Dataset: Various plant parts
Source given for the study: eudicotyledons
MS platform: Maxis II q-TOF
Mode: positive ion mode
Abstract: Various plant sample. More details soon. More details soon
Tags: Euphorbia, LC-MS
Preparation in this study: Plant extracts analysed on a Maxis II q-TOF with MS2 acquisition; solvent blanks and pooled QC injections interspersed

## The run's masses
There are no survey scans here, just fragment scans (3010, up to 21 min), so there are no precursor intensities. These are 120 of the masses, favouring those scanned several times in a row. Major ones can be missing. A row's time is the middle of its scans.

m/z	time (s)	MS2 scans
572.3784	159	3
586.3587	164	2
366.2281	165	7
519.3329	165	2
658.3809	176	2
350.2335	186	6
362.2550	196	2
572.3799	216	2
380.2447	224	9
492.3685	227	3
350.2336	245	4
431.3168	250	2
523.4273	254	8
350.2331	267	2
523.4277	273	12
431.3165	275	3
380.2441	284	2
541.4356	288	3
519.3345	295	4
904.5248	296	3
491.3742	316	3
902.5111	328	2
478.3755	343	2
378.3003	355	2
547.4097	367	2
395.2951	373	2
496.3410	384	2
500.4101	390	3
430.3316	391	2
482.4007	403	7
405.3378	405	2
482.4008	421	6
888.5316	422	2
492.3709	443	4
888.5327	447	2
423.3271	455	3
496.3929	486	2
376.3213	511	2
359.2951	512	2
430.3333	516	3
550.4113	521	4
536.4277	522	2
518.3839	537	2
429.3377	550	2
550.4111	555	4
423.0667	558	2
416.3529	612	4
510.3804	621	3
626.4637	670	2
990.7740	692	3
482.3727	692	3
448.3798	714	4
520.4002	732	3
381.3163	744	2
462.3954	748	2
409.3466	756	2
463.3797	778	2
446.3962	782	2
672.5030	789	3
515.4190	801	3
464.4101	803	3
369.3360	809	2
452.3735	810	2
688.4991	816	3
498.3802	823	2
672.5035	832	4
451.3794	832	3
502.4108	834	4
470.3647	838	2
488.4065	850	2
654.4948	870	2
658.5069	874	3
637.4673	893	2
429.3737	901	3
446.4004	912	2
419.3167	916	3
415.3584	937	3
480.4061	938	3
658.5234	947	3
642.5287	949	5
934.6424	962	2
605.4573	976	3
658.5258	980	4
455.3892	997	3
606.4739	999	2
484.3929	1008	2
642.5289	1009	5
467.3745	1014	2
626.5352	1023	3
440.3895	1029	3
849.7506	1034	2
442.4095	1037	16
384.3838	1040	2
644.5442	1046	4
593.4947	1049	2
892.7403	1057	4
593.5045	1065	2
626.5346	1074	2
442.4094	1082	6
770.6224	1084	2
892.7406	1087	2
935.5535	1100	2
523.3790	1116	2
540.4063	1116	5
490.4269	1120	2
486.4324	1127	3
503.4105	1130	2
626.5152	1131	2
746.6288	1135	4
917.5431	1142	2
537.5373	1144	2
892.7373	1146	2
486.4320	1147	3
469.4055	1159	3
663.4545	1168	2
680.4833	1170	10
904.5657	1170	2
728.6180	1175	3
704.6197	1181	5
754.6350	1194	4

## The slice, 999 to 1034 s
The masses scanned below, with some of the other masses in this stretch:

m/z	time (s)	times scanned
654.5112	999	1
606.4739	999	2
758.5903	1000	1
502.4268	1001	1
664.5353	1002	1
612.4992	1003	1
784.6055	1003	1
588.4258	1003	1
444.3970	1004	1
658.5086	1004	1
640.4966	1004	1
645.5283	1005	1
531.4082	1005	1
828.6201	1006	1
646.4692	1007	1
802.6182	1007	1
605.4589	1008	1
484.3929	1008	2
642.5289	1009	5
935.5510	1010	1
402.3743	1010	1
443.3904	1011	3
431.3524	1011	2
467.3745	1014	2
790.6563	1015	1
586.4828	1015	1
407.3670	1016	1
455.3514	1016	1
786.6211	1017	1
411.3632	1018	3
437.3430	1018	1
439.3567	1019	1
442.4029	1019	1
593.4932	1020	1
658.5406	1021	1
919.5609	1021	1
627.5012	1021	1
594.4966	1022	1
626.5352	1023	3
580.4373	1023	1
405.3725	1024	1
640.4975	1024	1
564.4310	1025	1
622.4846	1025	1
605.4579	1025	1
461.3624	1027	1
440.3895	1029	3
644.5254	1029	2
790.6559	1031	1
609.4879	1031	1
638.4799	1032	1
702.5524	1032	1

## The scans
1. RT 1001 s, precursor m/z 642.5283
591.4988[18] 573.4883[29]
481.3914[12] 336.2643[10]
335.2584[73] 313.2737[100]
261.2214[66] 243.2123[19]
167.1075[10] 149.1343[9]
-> Best ion formula, uncertain: C37H72NO7+. This scan alone may not settle the call.
Fragment ions:
m/z 335.2584 C21H35O3+
m/z 313.2737 C19H37O3+
m/z 261.2214 C18H29O+
m/z 167.1075 C10H15O2+

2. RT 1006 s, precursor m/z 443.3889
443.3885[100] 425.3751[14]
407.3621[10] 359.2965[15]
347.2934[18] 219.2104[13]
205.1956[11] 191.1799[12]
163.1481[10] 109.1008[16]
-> Composition C30H51O2+; not identified further.
Structure candidates, most likely first:
Protopanaxadiol, CC(C)=CCCC(C)(O)C1CCC2(C)C1C(O)CC1C3(C)CCC(O)C(C)(C)C3CCC12C as [M+H-H2O]+, p=0.06
Dipterocarpol, CC(C)=CCCC(C)(O)C1CCC2(C)C1CCC1C3(C)CCC(=O)C(C)(C)C3CCC12C as [M+H]+, p=0.04
not listed, p=0.90
Fragment ions:
m/z 443.3885 C30H51O2+ precursor
m/z 347.2934 C23H39O2+
m/z 219.2104 C16H27+
m/z 205.1956 C15H25+
m/z 191.1799 C14H23+
m/z 109.1008 C8H13+

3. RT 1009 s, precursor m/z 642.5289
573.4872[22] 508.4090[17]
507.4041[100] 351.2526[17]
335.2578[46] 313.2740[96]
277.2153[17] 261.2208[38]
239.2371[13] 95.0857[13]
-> Best ion formula, uncertain: C37H72NO7+. This scan alone may not settle the call.
Fragment ions:
m/z 351.2526 C21H35O4+
m/z 335.2578 C21H35O3+
m/z 313.2740 C19H37O3+
m/z 277.2153 C18H29O2+
m/z 261.2208 C18H29O+
m/z 239.2371 C16H31O+
m/z 95.0857 C7H11+

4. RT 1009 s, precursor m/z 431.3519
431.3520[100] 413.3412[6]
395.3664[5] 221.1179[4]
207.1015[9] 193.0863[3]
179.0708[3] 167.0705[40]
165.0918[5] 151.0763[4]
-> Composition C28H47O3+; not identified further.
Fragment ions:
m/z 431.3520 C28H47O3+ precursor
m/z 413.3412 C28H45O2+
m/z 221.1179 C13H17O3+
m/z 207.1015 C12H15O3+
m/z 193.0863 C11H13O3+
m/z 179.0708 C10H11O3+
m/z 167.0705 C9H11O3+
m/z 165.0918 C10H13O2+
m/z 151.0763 C9H11O2+

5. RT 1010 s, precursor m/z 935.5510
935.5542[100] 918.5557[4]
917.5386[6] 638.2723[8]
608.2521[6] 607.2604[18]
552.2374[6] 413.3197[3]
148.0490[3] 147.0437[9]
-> Neutral losses: H2O to 917.5386. No confident formula. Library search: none.

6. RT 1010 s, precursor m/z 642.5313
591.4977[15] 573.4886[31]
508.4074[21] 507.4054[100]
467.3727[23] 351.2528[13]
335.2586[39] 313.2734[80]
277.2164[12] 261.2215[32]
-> Best ion formula, uncertain: C37H72NO7+.
Fragment ions:
m/z 467.3727 C28H51O5+
m/z 351.2528 C21H35O4+
m/z 335.2586 C21H35O3+
m/z 313.2734 C19H37O3+
m/z 277.2164 C18H29O2+
m/z 261.2215 C18H29O+

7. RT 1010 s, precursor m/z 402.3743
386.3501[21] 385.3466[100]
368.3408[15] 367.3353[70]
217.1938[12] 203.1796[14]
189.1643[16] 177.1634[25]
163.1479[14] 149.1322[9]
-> Composition C27H48NO+; not identified further. Class: Steroids and steroid derivatives.
Fragment ions:
m/z 385.3466 C27H45O+
m/z 367.3353 C27H43+
m/z 203.1796 C15H23+
m/z 189.1643 C14H21+
m/z 177.1634 C13H21+

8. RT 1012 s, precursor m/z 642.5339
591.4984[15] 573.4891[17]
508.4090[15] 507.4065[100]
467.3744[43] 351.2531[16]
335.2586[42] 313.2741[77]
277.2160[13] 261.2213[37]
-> Best ion formula, uncertain: C37H72NO7+. This scan alone may not settle the call.
Fragment ions:
m/z 467.3744 C28H51O5+
m/z 351.2531 C21H35O4+
m/z 335.2586 C21H35O3+
m/z 313.2741 C19H37O3+
m/z 277.2160 C18H29O2+
m/z 261.2213 C18H29O+

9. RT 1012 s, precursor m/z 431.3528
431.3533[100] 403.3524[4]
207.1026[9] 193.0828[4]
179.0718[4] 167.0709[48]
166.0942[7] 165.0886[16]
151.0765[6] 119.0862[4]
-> C28H47O3+; most likely C28H46O3 as [M+H]+. No structure assigned. This scan alone may not settle the call.
Structure candidates for C28H46O3 [M+H]+, most likely first:
CC(=CCC1=C(O)C(C)=C(C)C(=O)C1=O)CCCC(C)CCCC(C)CCCC(C)C, p=0.23
CC1=C(C)C2=C(CCC(C)(CCCC(C)CCCC(C)CCCC(C)C)O2)C(=O)C1=O, p=0.17
2-hexadecyl-2,7,8-trimethyl-3,4-dihydrochromene-5,6-dione, CCCCCCCCCCCCCCCCC1(C)CCC2=C(O1)C(C)=C(C)C(=O)C2=O, p=0.03
not listed, p=0.57
Fragment ions:
m/z 431.3533 C28H47O3+ precursor
m/z 207.1026 C12H15O3+
m/z 167.0709 C9H11O3+
m/z 119.0862 C9H11+

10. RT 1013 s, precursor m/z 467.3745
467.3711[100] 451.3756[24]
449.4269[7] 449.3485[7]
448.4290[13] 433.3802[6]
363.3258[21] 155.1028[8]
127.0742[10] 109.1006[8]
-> Best ion formula, uncertain: C28H51O5+. Possibly formed in the source.

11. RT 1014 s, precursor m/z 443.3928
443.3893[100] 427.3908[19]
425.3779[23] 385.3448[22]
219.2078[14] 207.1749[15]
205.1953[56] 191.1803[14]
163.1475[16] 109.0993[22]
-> No confident formula. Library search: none.

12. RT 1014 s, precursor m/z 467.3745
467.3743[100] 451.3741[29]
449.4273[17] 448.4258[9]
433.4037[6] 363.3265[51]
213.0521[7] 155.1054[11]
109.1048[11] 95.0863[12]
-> Best ion formula, uncertain: C28H51O5+. Possibly formed in the source.

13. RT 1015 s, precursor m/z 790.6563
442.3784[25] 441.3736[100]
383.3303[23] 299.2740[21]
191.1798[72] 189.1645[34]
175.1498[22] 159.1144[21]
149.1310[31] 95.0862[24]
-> Small ions: 95.0862 C7H11+. No confident formula. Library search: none.

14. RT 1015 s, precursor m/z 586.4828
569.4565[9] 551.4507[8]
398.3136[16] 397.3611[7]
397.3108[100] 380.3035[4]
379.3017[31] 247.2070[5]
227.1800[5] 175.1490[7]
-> Composition C37H64NO4+; not identified further.
Fragment ions:
m/z 569.4565 C37H61O4+
m/z 397.3108 C27H41O2+
m/z 227.1800 C17H23+

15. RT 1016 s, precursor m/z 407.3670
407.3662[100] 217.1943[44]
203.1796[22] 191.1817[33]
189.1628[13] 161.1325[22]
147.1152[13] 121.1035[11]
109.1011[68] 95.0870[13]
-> C30H47+; most likely C30H50O2 as [M+H-2H2O]+. No structure assigned. This scan alone may not settle the call.
Fragment ions:
m/z 407.3662 C30H47+ precursor
m/z 217.1943 C16H25+
m/z 203.1796 C15H23+
m/z 189.1628 C14H21+
m/z 109.1011 C8H13+

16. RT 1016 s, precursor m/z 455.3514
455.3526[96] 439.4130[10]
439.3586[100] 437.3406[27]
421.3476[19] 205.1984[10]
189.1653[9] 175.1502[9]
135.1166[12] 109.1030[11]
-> Composition C30H47O3+; not identified further.

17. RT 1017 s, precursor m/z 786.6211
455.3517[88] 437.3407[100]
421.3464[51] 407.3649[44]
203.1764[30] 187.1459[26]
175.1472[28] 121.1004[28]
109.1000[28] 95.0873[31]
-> No confident formula. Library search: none.

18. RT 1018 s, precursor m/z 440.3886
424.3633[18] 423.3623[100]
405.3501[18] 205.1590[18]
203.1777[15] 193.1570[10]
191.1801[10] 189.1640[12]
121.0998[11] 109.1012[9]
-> C30H50NO+; most likely C30H46O as [M+NH4]+. No structure assigned.
Fragment ions:
m/z 423.3623 C30H47O+
m/z 405.3501 C30H45+
m/z 205.1590 C14H21O+
m/z 191.1801 C14H23+
m/z 189.1640 C14H21+
m/z 109.1012 C8H13+

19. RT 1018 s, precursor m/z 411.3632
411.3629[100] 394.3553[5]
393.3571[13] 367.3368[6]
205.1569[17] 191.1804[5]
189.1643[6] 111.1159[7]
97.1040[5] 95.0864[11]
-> Best ion formula, uncertain: C29H47O+.

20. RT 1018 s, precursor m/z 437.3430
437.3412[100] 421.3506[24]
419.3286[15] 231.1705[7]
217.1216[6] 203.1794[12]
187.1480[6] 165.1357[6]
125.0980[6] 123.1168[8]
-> Best ion formula, uncertain: C30H45O2+.

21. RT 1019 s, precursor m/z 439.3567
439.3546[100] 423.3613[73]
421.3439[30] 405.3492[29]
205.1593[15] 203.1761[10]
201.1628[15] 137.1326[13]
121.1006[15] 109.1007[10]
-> Composition C30H47O2+; not identified further.

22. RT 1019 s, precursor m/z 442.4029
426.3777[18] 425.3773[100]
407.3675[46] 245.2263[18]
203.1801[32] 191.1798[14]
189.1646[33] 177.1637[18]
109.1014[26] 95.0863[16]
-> C30H52NO+; most likely C30H48O as [M+NH4]+. No structure assigned. This scan alone may not settle the call.
Fragment ions:
m/z 425.3773 C30H49O+
m/z 407.3675 C30H47+
m/z 245.2263 C18H29+
m/z 203.1801 C15H23+
m/z 191.1798 C14H23+
m/z 189.1646 C14H21+
m/z 177.1637 C13H21+
m/z 109.1014 C8H13+
m/z 95.0863 C7H11+

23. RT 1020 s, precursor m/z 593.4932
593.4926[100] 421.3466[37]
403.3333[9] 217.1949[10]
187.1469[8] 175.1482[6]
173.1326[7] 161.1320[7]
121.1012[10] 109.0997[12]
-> Small ions: 173.1326 C13H17+. No confident formula. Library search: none.

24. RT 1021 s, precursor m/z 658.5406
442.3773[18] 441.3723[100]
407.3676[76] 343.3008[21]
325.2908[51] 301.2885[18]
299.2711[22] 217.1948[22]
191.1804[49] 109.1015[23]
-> Best ion formula, uncertain: C41H72NO5+.
Fragment ions:
m/z 441.3723 C30H49O2+
m/z 407.3676 C30H47+
m/z 343.3008 C24H39O+
m/z 301.2885 C22H37+
m/z 217.1948 C16H25+
m/z 191.1804 C14H23+
m/z 109.1015 C8H13+

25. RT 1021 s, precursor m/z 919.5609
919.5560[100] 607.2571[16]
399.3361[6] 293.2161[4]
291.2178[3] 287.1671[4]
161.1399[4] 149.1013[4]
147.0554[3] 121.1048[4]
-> No confident formula. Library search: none.

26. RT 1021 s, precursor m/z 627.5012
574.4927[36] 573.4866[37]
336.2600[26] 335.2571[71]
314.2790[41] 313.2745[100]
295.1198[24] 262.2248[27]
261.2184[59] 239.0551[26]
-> No confident formula. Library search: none.

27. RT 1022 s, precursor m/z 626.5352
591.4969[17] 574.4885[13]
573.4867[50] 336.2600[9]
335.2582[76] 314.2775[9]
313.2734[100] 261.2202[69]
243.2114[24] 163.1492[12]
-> Best ion formula, uncertain: C37H72NO6+.
Fragment ions:
m/z 591.4969 C37H67O5+
m/z 573.4867 C37H65O4+
m/z 335.2582 C21H35O3+
m/z 313.2734 C19H37O3+
m/z 261.2202 C18H29O+
m/z 243.2114 C18H27+

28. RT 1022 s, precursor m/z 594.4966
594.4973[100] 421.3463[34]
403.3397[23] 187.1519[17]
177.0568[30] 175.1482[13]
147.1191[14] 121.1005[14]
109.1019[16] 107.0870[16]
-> Small ions: 109.1019 C8H13+. No confident formula. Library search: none.

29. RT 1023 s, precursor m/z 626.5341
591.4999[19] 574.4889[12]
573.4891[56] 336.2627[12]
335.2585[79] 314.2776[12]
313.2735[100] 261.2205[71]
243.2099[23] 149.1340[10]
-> Best ion formula, uncertain: C37H72NO6+.
Fragment ions:
m/z 591.4999 C37H67O5+
m/z 573.4891 C37H65O4+
m/z 335.2585 C21H35O3+
m/z 313.2735 C19H37O3+
m/z 261.2205 C18H29O+
m/z 243.2099 C18H27+

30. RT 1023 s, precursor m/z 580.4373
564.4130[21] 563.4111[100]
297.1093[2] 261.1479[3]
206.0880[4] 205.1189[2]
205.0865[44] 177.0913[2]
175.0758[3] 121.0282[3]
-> C37H58NO4+; most likely C37H54O4 as [M+NH4]+. No structure assigned. Class: Prenol lipids.
Structure candidates for C37H54O4 [M+NH4]+, most likely first:
Cc1c(C)c2c(c3c1OC(C)(CCCC(C)CCCC(C)CCCC(C)C)CC3)C(c1ccc(O)cc1)CC(=O)O2, p=0.16
not listed, p=0.84
Fragment ions:
m/z 563.4111 C37H55O4+
m/z 205.0865 C12H13O3+

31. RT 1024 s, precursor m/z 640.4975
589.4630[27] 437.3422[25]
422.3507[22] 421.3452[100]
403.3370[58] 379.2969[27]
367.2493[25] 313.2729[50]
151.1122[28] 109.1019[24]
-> Best ion formula, uncertain: C40H66NO5+. This scan alone may not settle the call.
Fragment ions:
m/z 437.3422 C30H45O2+
m/z 421.3452 C30H45O+
m/z 403.3370 C30H43+
m/z 367.2493 C21H35O5+
m/z 313.2729 C19H37O3+
m/z 151.1122 C10H15O+
m/z 109.1019 C8H13+

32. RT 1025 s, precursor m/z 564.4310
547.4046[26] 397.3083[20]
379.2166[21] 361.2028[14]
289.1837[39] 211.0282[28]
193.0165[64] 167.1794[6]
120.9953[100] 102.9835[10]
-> C30H62NO6S+; most likely C30H58O6S as [M+NH4]+. No structure assigned. Class: Carboxylic acids and derivatives.
Structure candidates for C30H58O6S [M+NH4]+, most likely first:
Propanoic acid, 3,3'-sulfonylbis-, didodecyl ester, CCCCCCCCCCCCOC(=O)CCS(=O)(=O)CCC(=O)OCCCCCCCCCCCC, p=0.50
CC(C)CCCCCCCCCOC(=O)CCS(=O)(=O)CCC(=O)OCCCCCCCCCC(C)C (in silico), p=0.04
not listed, p=0.46
Fragment ions:
m/z 547.4046 C30H59O6S+
m/z 379.2166 C18H35O6S+
m/z 289.1837 C15H29O3S+
m/z 211.0282 C6H11O6S+
m/z 193.0165 C6H9O5S+
m/z 167.1794 C12H23+
m/z 120.9953 C3H5O3S+

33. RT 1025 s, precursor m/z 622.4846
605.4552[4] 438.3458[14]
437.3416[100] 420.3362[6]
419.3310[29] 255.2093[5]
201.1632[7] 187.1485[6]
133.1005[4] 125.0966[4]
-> C40H64NO4+; most likely C40H60O4 as [M+NH4]+. No structure assigned.
Fragment ions:
m/z 605.4552 C40H61O4+
m/z 437.3416 C30H45O2+
m/z 419.3310 C30H43O+
m/z 255.2093 C19H27+
m/z 201.1632 C15H21+
m/z 187.1485 C14H19+
m/z 125.0966 C8H13O+

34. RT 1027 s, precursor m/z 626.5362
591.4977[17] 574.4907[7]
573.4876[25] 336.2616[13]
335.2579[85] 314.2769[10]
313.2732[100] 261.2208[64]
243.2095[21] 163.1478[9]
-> Best ion formula, uncertain: C37H72NO6+.
Fragment ions:
m/z 591.4977 C37H67O5+
m/z 573.4876 C37H65O4+
m/z 335.2579 C21H35O3+
m/z 313.2732 C19H37O3+
m/z 261.2208 C18H29O+
m/z 243.2095 C18H27+

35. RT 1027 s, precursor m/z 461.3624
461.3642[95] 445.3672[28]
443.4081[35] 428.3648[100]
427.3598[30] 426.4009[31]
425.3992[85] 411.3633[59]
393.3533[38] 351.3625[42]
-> Best ion formula, uncertain: C29H49O4+.

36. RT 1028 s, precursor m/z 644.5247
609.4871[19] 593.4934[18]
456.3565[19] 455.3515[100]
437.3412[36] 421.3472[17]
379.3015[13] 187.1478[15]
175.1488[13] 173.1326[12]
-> C40H70NO5+; most likely C40H66O5 as [M+NH4]+. No structure assigned.
Fragment ions:
m/z 609.4871 C40H65O4+
m/z 455.3515 C30H47O3+
m/z 187.1478 C14H19+
m/z 173.1326 C13H17+

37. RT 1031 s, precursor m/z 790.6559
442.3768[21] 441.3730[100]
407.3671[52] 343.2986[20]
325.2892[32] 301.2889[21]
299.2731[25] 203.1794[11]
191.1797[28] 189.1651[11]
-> No confident formula. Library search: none.

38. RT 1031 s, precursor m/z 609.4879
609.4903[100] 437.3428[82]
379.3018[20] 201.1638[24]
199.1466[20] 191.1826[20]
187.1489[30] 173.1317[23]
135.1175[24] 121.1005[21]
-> Comes out with scan 36, and together they fit one molecule, C40H66O5, as [M+NH4]+ there and [M+H-H2O]+ here. So this ion is probably C40H65O4+.
Fragment ions:
m/z 609.4903 C40H65O4+ precursor
m/z 437.3428 C30H45O2+
m/z 201.1638 C15H21+
m/z 187.1489 C14H19+
m/z 173.1317 C13H17+

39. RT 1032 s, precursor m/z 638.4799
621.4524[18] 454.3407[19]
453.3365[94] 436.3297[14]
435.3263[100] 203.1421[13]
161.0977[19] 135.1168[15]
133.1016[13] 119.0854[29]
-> C40H64NO5+; most likely C40H60O5 as [M+NH4]+. No structure assigned.
Fragment ions:
m/z 621.4524 C40H61O5+
m/z 453.3365 C30H45O3+
m/z 435.3263 C30H43O2+
m/z 203.1421 C14H19O+
m/z 119.0854 C9H11+

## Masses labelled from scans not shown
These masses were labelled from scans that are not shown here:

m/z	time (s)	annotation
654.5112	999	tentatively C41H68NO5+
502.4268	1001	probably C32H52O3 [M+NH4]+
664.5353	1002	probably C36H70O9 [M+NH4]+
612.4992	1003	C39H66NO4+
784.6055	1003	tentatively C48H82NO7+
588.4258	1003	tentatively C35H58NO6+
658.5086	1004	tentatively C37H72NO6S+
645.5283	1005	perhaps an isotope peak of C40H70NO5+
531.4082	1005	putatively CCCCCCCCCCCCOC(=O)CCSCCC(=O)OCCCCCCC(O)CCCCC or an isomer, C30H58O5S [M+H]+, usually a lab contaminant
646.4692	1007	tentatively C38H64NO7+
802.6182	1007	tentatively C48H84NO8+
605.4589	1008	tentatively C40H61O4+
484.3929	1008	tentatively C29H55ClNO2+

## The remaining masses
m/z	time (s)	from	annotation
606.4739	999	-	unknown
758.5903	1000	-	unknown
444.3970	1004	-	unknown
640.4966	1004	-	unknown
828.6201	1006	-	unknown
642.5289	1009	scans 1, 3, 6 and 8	tentatively C37H72NO7+
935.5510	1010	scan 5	unknown
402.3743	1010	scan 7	C27H48NO+
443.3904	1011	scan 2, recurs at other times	C30H51O2+ (perhaps background, or a peak's tail)
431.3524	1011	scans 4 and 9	probably C28H46O3 [M+H]+
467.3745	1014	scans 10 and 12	tentatively C28H51O5+
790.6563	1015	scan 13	unknown
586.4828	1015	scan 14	C37H64NO4+
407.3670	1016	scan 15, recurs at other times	probably C30H50O2 [M+H-2H2O]+ (perhaps background, or a peak's tail)
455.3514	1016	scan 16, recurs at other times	probably C30H47O3+ (perhaps background, or a peak's tail)
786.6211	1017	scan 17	unknown
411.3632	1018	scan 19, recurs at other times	tentatively C29H47O+ (perhaps background, or a peak's tail)
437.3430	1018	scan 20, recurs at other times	tentatively C30H45O2+ (perhaps background, or a peak's tail)
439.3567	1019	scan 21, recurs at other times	probably C30H47O2+ (perhaps background, or a peak's tail)
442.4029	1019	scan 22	probably C30H48O [M+NH4]+
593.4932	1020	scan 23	unknown
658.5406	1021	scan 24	tentatively C41H72NO5+
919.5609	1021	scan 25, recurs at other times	unknown (perhaps background, or a peak's tail)
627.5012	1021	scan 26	unknown
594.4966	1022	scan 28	unknown
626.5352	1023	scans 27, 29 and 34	tentatively C37H72NO6+
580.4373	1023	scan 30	probably C37H54O4 [M+NH4]+
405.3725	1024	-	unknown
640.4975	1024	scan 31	tentatively C40H66NO5+
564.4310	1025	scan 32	probably C30H58O6S [M+NH4]+
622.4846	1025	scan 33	probably C40H60O4 [M+NH4]+
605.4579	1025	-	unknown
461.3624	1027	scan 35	tentatively C29H49O4+
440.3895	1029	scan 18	probably C30H46O [M+NH4]+
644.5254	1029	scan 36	probably C40H66O5 [M+NH4]+
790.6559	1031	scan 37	unknown
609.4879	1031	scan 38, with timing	probably [M+H-H2O]+ of the molecule that gives 644.5254 (C40H66O5)
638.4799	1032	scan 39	probably C40H60O5 [M+NH4]+
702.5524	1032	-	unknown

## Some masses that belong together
- At 1029 s, 2 masses probably come from one molecule, C40H66O5: 644.5254 [M+NH4]+ and 609.4879 [M+H-H2O]+.